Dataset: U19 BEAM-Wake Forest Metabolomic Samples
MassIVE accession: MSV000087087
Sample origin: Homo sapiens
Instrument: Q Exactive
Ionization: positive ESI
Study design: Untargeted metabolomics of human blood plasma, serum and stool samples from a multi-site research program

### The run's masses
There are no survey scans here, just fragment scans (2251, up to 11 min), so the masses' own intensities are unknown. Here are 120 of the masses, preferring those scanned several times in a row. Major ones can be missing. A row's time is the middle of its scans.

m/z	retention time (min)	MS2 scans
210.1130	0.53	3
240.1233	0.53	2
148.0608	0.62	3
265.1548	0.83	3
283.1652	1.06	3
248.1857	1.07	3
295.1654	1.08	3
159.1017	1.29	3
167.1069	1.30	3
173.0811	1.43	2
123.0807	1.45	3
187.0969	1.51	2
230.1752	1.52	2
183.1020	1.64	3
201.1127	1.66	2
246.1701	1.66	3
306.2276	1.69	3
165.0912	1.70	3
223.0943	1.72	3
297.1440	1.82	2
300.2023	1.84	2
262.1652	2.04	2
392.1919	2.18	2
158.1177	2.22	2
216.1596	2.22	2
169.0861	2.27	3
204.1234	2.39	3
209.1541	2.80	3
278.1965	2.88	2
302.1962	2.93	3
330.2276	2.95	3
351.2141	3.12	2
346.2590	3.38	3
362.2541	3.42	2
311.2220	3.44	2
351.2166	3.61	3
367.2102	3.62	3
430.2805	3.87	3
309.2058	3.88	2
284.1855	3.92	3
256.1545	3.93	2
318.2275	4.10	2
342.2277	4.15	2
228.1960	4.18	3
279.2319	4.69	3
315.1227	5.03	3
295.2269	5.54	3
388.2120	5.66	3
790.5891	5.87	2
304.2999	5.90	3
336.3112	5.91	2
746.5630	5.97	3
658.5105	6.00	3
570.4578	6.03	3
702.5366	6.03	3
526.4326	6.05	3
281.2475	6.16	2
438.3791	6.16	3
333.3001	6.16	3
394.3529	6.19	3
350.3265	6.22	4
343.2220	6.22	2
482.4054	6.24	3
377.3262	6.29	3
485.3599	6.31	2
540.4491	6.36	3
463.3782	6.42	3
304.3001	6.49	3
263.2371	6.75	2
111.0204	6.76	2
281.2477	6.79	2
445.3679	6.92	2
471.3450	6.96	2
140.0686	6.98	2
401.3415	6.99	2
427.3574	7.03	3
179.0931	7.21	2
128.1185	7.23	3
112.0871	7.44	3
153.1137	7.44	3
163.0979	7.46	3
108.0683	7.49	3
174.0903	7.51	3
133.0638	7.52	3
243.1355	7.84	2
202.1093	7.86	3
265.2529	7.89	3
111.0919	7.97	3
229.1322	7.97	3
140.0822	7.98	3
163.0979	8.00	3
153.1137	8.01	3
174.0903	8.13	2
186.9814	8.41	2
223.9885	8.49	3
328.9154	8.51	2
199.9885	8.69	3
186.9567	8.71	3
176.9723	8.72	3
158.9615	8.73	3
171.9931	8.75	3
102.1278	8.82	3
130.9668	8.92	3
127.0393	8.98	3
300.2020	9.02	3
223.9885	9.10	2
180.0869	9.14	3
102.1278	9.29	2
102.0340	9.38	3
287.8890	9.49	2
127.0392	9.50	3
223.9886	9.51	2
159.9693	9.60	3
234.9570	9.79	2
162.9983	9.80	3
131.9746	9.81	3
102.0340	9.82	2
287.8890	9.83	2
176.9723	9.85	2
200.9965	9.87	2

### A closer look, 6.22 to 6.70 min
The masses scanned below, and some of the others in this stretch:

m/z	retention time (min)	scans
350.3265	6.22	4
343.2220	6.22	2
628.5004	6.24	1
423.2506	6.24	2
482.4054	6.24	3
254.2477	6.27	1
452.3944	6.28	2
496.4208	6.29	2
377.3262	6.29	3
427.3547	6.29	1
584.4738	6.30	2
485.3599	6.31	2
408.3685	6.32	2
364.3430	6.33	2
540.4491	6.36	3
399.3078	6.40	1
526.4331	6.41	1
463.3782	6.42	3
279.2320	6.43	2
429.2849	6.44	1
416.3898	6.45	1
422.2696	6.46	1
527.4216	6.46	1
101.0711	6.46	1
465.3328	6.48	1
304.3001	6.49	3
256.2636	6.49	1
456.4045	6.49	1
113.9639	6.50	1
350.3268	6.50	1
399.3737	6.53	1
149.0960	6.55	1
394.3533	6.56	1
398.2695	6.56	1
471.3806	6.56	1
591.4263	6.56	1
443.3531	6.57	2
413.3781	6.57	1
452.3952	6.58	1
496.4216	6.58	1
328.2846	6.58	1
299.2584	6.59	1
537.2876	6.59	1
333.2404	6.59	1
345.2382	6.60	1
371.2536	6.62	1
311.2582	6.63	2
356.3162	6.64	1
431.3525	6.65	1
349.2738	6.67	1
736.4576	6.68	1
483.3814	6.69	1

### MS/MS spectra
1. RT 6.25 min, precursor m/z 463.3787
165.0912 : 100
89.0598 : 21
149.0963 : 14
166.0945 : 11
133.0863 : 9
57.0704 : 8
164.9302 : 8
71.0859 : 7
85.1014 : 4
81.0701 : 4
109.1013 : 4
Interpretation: Ion formula C29H51O4+; adduct and structure open. Class: Prenol lipids.
Annotated peaks:
- 57.0704 = C4H9+
- 71.0859 = C5H11+
- 81.0701 = C6H9+
- 85.1014 = C6H13+
- 149.0963 = C10H13O+
- 165.0912 = C10H13O2+

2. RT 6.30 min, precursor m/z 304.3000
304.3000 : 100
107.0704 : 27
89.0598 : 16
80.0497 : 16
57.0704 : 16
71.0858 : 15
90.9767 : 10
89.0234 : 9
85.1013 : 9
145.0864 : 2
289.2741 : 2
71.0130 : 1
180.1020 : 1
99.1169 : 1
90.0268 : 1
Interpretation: Ion formula C21H38N+; adduct and structure open.

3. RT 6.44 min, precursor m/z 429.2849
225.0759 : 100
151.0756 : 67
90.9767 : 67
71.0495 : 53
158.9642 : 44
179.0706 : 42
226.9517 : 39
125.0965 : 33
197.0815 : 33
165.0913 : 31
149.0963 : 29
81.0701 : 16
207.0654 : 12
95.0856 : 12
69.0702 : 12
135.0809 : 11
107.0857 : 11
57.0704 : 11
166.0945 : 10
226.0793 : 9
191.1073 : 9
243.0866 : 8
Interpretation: Ion C23H41O7+, likely [M+H]+ of C23H40O7; structure open.
Annotated peaks:
- 57.0704 = C4H9+
- 69.0702 = C5H9+
- 71.0495 = C4H7O+
- 81.0701 = C6H9+
- 95.0856 = C7H11+
- 107.0857 = C8H11+
- 125.0965 = C8H13O+
- 135.0809 = C9H11O+
- 149.0963 = C10H13O+
- 151.0756 = C9H11O2+
- 165.0913 = C10H13O2+
- 179.0706 = C10H11O3+
- 191.1073 = C12H15O2+
- 197.0815 = C10H13O4+
- 207.0654 = C11H11O4+
- 225.0759 = C11H13O5+
- 243.0866 = C11H15O6+

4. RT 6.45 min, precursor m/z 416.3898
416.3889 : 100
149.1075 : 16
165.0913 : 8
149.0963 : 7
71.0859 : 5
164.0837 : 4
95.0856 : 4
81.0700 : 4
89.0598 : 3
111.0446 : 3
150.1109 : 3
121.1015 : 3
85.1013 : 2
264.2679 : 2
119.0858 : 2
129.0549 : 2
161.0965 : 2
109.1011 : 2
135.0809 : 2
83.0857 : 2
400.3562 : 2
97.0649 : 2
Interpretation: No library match. No confident formula. By mass alone: 165.0913 C10H13O2+, 149.1075 C9H13N2+, 149.0963 C10H13O+, 135.0809 C9H11O+, 129.0549 C6H9O3+, 121.1015 C9H13+, 119.0858 C9H11+, 111.0446 C6H7O2+, 109.1011 C8H13+, 97.0649 C6H9O+, 95.0856 C7H11+, 89.0598 C4H9O2+, 85.1013 C6H13+, 83.0857 C6H11+, 81.0700 C6H9+, 71.0859 C5H11+.

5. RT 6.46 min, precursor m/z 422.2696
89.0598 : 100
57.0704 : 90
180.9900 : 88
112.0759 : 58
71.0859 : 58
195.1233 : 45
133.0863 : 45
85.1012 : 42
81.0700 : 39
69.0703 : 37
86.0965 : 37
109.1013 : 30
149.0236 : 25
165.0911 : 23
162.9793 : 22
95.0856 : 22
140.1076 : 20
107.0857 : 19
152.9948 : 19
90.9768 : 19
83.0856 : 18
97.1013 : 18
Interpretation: Ion C27H36NO3+, likely [M+H]+ of C27H35NO3; structure open. This scan alone may not settle the call.
Annotated peaks:
- 57.0704 = C4H9+
- 69.0703 = C5H9+
- 71.0859 = C5H11+
- 81.0700 = C6H9+
- 83.0856 = C6H11+
- 85.1012 = C6H13+
- 86.0965 = C5H12N+
- 95.0856 = C7H11+
- 97.1013 = C7H13+
- 107.0857 = C8H11+
- 109.1013 = C8H13+
- 112.0759 = C6H10NO+
- 140.1076 = C8H14NO+
- 149.0236 = C8H5O3+
- 165.0911 = C10H13O2+

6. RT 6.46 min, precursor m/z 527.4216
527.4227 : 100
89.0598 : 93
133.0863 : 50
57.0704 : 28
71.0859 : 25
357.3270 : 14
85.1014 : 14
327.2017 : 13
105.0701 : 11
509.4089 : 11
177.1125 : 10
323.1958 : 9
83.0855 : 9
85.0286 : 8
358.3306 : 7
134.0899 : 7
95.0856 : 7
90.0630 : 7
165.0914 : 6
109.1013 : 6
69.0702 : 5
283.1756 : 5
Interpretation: Best ion formula, uncertain: C33H55N2O3+.
Annotated peaks:
- 57.0704 = C4H9+
- 69.0702 = C5H9+
- 71.0859 = C5H11+
- 83.0855 = C6H11+
- 85.0286 = C4H5O2+
- 85.1014 = C6H13+
- 95.0856 = C7H11+
- 105.0701 = C8H9+
- 109.1013 = C8H13+
- 165.0914 = C10H13O2+
- 357.3270 = C24H41N2+
- 527.4227 = precursor

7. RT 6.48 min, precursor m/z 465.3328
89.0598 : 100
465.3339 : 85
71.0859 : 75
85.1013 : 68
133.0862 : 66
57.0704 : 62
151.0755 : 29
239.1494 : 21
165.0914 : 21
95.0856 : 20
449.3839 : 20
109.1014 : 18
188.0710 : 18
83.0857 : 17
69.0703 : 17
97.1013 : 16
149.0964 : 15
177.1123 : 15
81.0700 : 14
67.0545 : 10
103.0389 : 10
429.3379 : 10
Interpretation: Best ion formula, uncertain: C29H46NaO3+. This ion alone may not settle the call.
Annotated peaks:
- 57.0704 = C4H9+
- 67.0545 = C5H7+
- 69.0703 = C5H9+
- 71.0859 = C5H11+
- 81.0700 = C6H9+
- 83.0857 = C6H11+
- 85.1013 = C6H13+
- 95.0856 = C7H11+
- 97.1013 = C7H13+
- 103.0389 = C4H7O3+
- 109.1014 = C8H13+
- 149.0964 = C10H13O+
- 151.0755 = C9H11O2+
- 165.0914 = C10H13O2+
- 429.3379 = C28H45O3+
- 465.3339 = precursor

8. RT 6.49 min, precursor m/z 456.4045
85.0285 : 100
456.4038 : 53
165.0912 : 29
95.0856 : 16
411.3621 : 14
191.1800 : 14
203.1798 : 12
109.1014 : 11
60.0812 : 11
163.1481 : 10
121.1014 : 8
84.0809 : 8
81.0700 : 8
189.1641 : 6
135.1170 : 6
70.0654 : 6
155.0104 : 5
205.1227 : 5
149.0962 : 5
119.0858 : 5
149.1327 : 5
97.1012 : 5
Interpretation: CAR 20:0, C27H53NO4, [M+H]+; acylcarnitine by its class-specific fragments.
Annotated peaks:
- 60.0812 = C3H10N+
- 70.0654 = C4H8N+
- 81.0700 = C6H9+
- 84.0809 = C5H10N+
- 85.0285 = C4H5O2+
- 95.0856 = C7H11+
- 97.1012 = C7H13+
- 109.1014 = C8H13+
- 119.0858 = C9H11+
- 121.1014 = C9H13+
- 135.1170 = C10H15+
- 149.0962 = C10H13O+
- 149.1327 = C11H17+
- 163.1481 = C12H19+
- 165.0912 = C10H13O2+
- 189.1641 = C14H21+
- 191.1800 = C14H23+
- 203.1798 = C15H23+
- 205.1227 = C13H17O2+
- 456.4038 = precursor

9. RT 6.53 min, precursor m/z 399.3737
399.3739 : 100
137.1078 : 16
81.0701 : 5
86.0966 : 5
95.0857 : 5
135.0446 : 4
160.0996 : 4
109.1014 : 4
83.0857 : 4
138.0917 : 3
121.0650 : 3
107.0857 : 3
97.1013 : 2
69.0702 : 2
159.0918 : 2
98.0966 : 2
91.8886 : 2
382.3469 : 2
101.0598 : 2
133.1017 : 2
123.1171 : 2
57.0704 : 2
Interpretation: Formula only (level 4): C27H46N2, [M+H]+.
Annotated peaks:
- 57.0704 = C4H9+
- 69.0702 = C5H9+
- 81.0701 = C6H9+
- 83.0857 = C6H11+
- 86.0966 = C5H12N+
- 95.0857 = C7H11+
- 97.1013 = C7H13+
- 98.0966 = C6H12N+
- 107.0857 = C8H11+
- 109.1014 = C8H13+
- 123.1171 = C9H15+
- 133.1017 = C10H13+
- 137.1078 = C8H13N2+
- 159.0918 = C10H11N2+
- 160.0996 = C10H12N2+•
- 382.3469 = C27H44N+
- 399.3739 = precursor

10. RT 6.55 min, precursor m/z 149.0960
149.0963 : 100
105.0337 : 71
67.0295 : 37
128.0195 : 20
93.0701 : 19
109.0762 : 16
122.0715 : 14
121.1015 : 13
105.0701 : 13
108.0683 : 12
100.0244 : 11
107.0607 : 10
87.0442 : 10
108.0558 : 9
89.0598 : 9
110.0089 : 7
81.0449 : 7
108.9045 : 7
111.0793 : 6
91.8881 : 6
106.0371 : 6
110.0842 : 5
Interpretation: Best ion formula, uncertain: C10H13O+.

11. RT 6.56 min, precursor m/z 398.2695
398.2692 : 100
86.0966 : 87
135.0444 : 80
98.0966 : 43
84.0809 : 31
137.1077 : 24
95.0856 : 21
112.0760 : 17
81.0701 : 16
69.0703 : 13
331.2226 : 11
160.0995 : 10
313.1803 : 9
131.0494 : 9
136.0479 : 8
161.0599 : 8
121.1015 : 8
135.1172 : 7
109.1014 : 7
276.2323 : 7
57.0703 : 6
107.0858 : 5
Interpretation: Ion C25H36NO3+, likely [M+H]+ of C25H35NO3; structure open. Class: Benzodioxoles.
Candidates for C25H35NO3 [M+H]+, with the chance of each:
- O=C(C=CCCCCCCCCC=Cc1ccc2c(c1)OCO2)N1CCCCC1, p=0.48
- not listed, p=0.52
Annotated peaks:
- 57.0703 = C4H9+
- 69.0703 = C5H9+
- 81.0701 = C6H9+
- 84.0809 = C5H10N+
- 86.0966 = C5H12N+
- 95.0856 = C7H11+
- 98.0966 = C6H12N+
- 107.0858 = C8H11+
- 109.1014 = C8H13+
- 112.0760 = C6H10NO+
- 121.1015 = C9H13+
- 131.0494 = C9H7O+
- 135.0444 = C8H7O2+
- 135.1172 = C10H15+
- 161.0599 = C10H9O2+
- 276.2323 = C18H30NO+
- 313.1803 = C20H25O3+
- 398.2692 = precursor

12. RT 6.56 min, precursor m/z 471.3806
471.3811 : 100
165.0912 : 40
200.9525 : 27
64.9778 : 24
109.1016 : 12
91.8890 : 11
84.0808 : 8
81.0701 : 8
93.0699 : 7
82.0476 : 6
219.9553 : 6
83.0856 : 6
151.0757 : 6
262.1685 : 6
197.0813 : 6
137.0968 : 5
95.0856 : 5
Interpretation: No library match. No confident formula. By mass alone: 165.0912 C10H13O2+, 151.0757 C9H11O2+, 137.0968 C9H13O+, 109.1016 C8H13+, 95.0856 C7H11+, 93.0699 C7H9+, 84.0808 C5H10N+, 83.0856 C6H11+, 81.0701 C6H9+.

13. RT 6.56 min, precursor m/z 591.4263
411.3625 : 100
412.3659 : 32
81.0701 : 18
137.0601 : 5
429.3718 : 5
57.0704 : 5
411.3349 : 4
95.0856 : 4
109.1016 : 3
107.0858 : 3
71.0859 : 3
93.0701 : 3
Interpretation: [M+H]+ of C35H58O7; a weak lead is CCC(CCC(C)C1CCC2C3C(=O)C=C4CC(OC5OC(CO)C(O)C(O)C5O)CCC4(C)C3CCC12C)C(C)C or something close to it. Class: Steroids and steroid derivatives.
Annotated peaks:
- 57.0704 = C4H9+
- 81.0701 = C6H9+
- 137.0601 = C8H9O2+
- 411.3625 = C29H47O+

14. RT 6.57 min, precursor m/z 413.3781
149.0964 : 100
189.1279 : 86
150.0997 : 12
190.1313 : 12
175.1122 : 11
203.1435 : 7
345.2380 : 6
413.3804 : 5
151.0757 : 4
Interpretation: [M+H-H2O]+ of C29H50O2; a weak lead is alpha-Tocopherol, Cc1c(C)c2c(c(C)c1O)CCC(C)(CCCC(C)CCCC(C)CCCC(C)C)O2 or something close to it. Class: Prenol lipids.
Annotated peaks:
- 149.0964 = C10H13O+
- 175.1122 = C12H15O+
- 189.1279 = C13H17O+
- 203.1435 = C14H19O+
- 413.3804 = precursor

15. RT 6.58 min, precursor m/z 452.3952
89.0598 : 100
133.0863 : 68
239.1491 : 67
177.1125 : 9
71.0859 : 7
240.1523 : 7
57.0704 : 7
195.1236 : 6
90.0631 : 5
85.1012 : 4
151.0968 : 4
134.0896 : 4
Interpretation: Likely CCCCCCCCCCCCCCOCCOCCOCCOCCOCCO or a close isomer (C24H50O6, [M+NH4]+).
Annotated peaks:
- 57.0704 = C4H9+
- 71.0859 = C5H11+
- 85.1012 = C6H13+
- 151.0968 = C6H15O4+
- 195.1236 = C8H19O5+
- 239.1491 = C10H23O6+

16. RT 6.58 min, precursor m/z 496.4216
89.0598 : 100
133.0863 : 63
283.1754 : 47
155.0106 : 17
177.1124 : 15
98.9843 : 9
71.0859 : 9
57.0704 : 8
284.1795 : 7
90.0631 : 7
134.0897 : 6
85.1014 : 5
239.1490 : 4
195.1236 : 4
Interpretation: [M+NH4]+ of C26H54O7; a weak lead is 3,6,9,12,15,18-Hexaoxadotriacontan-1-ol, CCCCCCCCCCCCCCOCCOCCOCCOCCOCCOCCO or something close to it. Class: Organooxygen compounds.
Annotated peaks:
- 57.0704 = C4H9+
- 71.0859 = C5H11+
- 85.1014 = C6H13+
- 239.1490 = C10H23O6+
- 283.1754 = C12H27O7+

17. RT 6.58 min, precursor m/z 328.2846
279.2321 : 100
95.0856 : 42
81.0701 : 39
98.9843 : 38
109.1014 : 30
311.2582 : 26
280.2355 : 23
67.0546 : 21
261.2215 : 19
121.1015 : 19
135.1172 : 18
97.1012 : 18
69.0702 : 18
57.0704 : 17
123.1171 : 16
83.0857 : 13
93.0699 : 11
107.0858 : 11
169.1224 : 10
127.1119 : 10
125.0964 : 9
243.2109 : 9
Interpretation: A weak lead: FA 18:2;O methyl ester, C19H34O3, [M+NH4]+.
Annotated peaks:
- 57.0704 = C4H9+
- 67.0546 = C5H7+
- 69.0702 = C5H9+
- 81.0701 = C6H9+
- 83.0857 = C6H11+
- 93.0699 = C7H9+
- 95.0856 = C7H11+
- 97.1012 = C7H13+
- 107.0858 = C8H11+
- 109.1014 = C8H13+
- 121.1015 = C9H13+
- 123.1171 = C9H15+
- 125.0964 = C8H13O+
- 127.1119 = C8H15O+
- 135.1172 = C10H15+
- 169.1224 = C10H17O2+
- 243.2109 = C18H27+
- 261.2215 = C18H29O+
- 279.2321 = C18H31O2+
- 311.2582 = C19H35O3+

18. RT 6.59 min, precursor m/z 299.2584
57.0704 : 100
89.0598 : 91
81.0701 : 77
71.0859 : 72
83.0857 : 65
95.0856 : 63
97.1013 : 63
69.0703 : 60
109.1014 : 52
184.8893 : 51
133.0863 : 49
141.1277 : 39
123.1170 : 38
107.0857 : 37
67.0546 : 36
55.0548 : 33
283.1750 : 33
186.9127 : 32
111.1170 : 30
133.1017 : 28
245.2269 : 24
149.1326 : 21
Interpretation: Ion C18H35O3+, likely [M+H]+ of C18H34O3; structure open.
Candidates for C18H34O3 [M+H]+, with the chance of each:
- FA 18:1+1O, CCCCCCCCC1OC1CCCCCCCC(=O)O, p=0.06
- 10-Oxooctadecanoic acid, CCCCCCCCC(=O)CCCCCCCCC(=O)O, p=0.04
- not listed, p=0.90
Annotated peaks:
- 55.0548 = C4H7+
- 57.0704 = C4H9+
- 67.0546 = C5H7+
- 69.0703 = C5H9+
- 71.0859 = C5H11+
- 81.0701 = C6H9+
- 83.0857 = C6H11+
- 95.0856 = C7H11+
- 97.1013 = C7H13+
- 107.0857 = C8H11+
- 109.1014 = C8H13+
- 111.1170 = C8H15+
- 123.1170 = C9H15+
- 133.1017 = C10H13+
- 141.1277 = C9H17O+
- 149.1326 = C11H17+
- 245.2269 = C18H29+

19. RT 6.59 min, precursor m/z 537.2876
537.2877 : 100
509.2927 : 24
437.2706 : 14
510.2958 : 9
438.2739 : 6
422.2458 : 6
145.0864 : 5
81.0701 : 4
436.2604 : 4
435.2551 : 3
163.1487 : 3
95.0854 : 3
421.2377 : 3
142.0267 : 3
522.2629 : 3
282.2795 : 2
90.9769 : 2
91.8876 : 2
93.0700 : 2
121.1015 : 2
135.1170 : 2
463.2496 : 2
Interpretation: Best ion formula, uncertain: C33H37N4O3+. This scan alone may not settle the call.
Candidates for C33H36N4O3 [M+H]+, with the chance of each:
- C=Cc1c(C)c2cc3nc(c(C)c4nc(cc5[nH]c(cc1[nH]2)c(C)c5CC)C(C)=C4)C(CCC(=O)OC=O)C3C, p=0.14
- C=Cc1c2[nH]c(c1C)C=C1NC(=C3c4[nH]c(c(C)c4C(=O)C3C(=O)O)C=c3[nH]c(c(C)c3CC)=C2)C(CC)C1C, p=0.04
- C=Cc1c2[nH]c(c1C)C=C1NC(=C3CC(=O)OC(=O)c4c3[nH]c(c4C)C=c3[nH]c(c(C)c3CC)=C2)C(CC)C1C, p=0.03
- not listed, p=0.79
Annotated peaks:
- 81.0701 = C6H9+
- 93.0700 = C7H9+
- 95.0854 = C7H11+
- 121.1015 = C9H13+
- 135.1170 = C10H15+
- 145.0864 = C7H13O3+
- 163.1487 = C12H19+
- 421.2377 = C25H31N3O3+•
- 422.2458 = C25H32N3O3+
- 435.2551 = C29H31N4+
- 437.2706 = C29H33N4+
- 463.2496 = C30H31N4O+
- 509.2927 = C32H37N4O2+
- 522.2629 = C32H34N4O3+•
- 537.2877 = precursor

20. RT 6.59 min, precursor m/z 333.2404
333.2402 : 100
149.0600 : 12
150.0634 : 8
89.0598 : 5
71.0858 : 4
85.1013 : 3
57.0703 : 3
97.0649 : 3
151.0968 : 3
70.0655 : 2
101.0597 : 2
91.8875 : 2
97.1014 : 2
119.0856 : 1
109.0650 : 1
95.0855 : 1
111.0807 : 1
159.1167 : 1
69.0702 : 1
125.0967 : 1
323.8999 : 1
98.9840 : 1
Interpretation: Elutes with scan 17, and the two masses fit one molecule, C19H34O3, as [M+NH4]+ there and [M+Na]+ here. From this scan alone: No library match. No confident formula. By mass alone: 159.1167 C12H15+, 151.0968 C6H15O4+, 125.0967 C8H13O+, 119.0856 C9H11+, 111.0807 C7H11O+, 109.0650 C7H9O+, 101.0597 C5H9O2+, 97.1014 C7H13+, 97.0649 C6H9O+, 95.0855 C7H11+, 89.0598 C4H9O2+, 85.1013 C6H13+, 71.0858 C5H11+, 70.0655 C4H8N+, 69.0702 C5H9+, 57.0703 C4H9+.

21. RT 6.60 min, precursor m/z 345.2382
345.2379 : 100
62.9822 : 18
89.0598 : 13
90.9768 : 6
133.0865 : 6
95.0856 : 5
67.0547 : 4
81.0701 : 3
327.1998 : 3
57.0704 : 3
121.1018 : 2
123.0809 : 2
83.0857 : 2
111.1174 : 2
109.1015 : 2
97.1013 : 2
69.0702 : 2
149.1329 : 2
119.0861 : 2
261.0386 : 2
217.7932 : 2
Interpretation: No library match. No confident formula. By mass alone: 149.1329 C11H17+, 133.0865 C6H13O3+, 123.0809 C8H11O+, 121.1018 C9H13+, 119.0861 C9H11+, 111.1174 C8H15+, 109.1015 C8H13+, 97.1013 C7H13+, 95.0856 C7H11+, 89.0598 C4H9O2+, 83.0857 C6H11+, 81.0701 C6H9+, 69.0702 C5H9+, 67.0547 C5H7+, 57.0704 C4H9+.

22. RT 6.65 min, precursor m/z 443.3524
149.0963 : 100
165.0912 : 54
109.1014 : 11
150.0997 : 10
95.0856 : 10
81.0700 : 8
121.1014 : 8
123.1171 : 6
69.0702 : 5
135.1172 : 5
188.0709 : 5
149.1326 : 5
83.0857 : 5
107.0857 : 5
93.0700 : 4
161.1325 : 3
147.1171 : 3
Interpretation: Ion formula C29H47O3+; adduct and structure open. Class: Prenol lipids.
Annotated peaks:
- 69.0702 = C5H9+
- 81.0700 = C6H9+
- 83.0857 = C6H11+
- 93.0700 = C7H9+
- 95.0856 = C7H11+
- 107.0857 = C8H11+
- 109.1014 = C8H13+
- 121.1014 = C9H13+
- 123.1171 = C9H15+
- 135.1172 = C10H15+
- 149.0963 = C10H13O+
- 149.1326 = C11H17+
- 165.0912 = C10H13O2+

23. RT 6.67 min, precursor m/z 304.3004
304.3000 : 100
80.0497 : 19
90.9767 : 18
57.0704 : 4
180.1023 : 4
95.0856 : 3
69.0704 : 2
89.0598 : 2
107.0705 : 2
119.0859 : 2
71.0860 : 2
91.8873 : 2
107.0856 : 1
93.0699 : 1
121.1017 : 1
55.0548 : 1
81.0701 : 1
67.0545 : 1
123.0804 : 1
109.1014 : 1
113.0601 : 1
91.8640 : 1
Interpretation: [M]+ of C21H38N; a weak lead is Cetylpyridinium, CCCCCCCCCCCCCCCC[n+]1ccccc1 or something close to it. Class: Pyridines and derivatives.
Annotated peaks:
- 55.0548 = C4H7+
- 57.0704 = C4H9+
- 67.0545 = C5H7+
- 69.0704 = C5H9+
- 71.0860 = C5H11+
- 80.0497 = C5H6N+
- 81.0701 = C6H9+
- 93.0699 = C7H9+
- 95.0856 = C7H11+
- 107.0856 = C8H11+
- 109.1014 = C8H13+
- 119.0859 = C9H11+
- 121.1017 = C9H13+
- 304.3000 = precursor

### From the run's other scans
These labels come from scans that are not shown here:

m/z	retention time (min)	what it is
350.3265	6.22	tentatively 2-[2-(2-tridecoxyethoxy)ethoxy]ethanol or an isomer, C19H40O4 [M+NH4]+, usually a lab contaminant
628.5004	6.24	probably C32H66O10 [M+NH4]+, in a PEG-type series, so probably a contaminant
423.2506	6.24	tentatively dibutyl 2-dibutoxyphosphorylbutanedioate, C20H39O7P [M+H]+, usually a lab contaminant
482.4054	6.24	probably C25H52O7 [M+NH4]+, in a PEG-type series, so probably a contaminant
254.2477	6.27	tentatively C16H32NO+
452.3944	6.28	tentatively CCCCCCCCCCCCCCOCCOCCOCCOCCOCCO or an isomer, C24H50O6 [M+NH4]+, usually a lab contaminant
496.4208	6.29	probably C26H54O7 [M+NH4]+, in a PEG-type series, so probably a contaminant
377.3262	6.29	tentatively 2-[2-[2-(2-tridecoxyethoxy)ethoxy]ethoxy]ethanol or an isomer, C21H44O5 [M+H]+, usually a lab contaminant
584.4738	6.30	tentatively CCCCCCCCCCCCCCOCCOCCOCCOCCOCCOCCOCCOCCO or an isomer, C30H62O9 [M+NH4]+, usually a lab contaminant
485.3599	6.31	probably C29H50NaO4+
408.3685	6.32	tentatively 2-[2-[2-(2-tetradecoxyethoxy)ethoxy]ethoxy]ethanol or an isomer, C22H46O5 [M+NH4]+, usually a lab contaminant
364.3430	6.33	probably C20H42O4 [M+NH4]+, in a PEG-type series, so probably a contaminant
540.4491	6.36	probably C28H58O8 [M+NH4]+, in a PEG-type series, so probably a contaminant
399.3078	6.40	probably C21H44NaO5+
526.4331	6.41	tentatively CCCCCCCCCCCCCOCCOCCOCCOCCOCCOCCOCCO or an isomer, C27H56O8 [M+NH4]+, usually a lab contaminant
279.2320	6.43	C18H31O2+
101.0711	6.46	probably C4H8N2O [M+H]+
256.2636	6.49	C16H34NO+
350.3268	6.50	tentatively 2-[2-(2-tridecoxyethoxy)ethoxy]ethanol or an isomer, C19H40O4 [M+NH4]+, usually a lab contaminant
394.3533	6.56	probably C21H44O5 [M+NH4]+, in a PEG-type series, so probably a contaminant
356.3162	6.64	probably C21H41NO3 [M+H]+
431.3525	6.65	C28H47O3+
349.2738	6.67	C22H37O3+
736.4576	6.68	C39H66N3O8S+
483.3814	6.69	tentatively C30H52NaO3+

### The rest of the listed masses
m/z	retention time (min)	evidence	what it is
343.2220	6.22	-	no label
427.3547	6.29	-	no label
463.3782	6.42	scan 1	C29H51O4+
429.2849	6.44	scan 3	probably C23H40O7 [M+H]+
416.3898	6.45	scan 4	no label
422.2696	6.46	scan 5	probably C27H35NO3 [M+H]+
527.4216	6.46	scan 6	tentatively C33H55N2O3+
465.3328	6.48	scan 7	tentatively C29H46NaO3+
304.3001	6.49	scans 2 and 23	tentatively Cetylpyridinium or an isomer, C21H38N [M]+, usually a lab contaminant
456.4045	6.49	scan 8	CAR 20:0, C27H53NO4 [M+H]+
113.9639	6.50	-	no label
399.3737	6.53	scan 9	probably C27H46N2 [M+H]+
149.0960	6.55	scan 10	tentatively C10H13O+
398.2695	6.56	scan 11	probably C25H35NO3 [M+H]+
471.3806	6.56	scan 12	no label
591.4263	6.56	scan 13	tentatively CCC(CCC(C)C1CCC2C3C(=O)C=C4CC(OC5OC(CO)C(O)C(O)C5O)CCC4(C)C3CCC12C)C(C)C or an isomer, C35H58O7 [M+H]+
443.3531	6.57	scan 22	C29H47O3+
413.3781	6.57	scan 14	tentatively alpha-Tocopherol or an isomer, C29H50O2 [M+H-H2O]+
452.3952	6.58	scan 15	likely CCCCCCCCCCCCCCOCCOCCOCCOCCOCCO or an isomer, C24H50O6 [M+NH4]+, usually a lab contaminant
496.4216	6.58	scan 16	tentatively 3,6,9,12,15,18-Hexaoxadotriacontan-1-ol or an isomer, C26H54O7 [M+NH4]+, usually a lab contaminant
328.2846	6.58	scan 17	tentatively FA 18:2;O methyl ester, C19H34O3 [M+NH4]+
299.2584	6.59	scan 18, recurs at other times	probably C18H34O3 [M+H]+ (perhaps background, or a peak's tail)
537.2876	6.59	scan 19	tentatively C33H37N4O3+
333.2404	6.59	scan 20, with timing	probably [M+Na]+ of the molecule that gives 328.2846 (tentatively FA 18:2;O methyl ester)
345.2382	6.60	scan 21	no label
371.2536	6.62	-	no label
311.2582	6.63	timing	probably [M+H]+ of the molecule that gives 328.2846 (tentatively FA 18:2;O methyl ester)

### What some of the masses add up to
- At 6.58 min, 3 masses probably come from one molecule, tentatively FA 18:2;O methyl ester (C19H34O3): 328.2846 [M+NH4]+, 311.2582 [M+H]+ and 333.2404 [M+Na]+.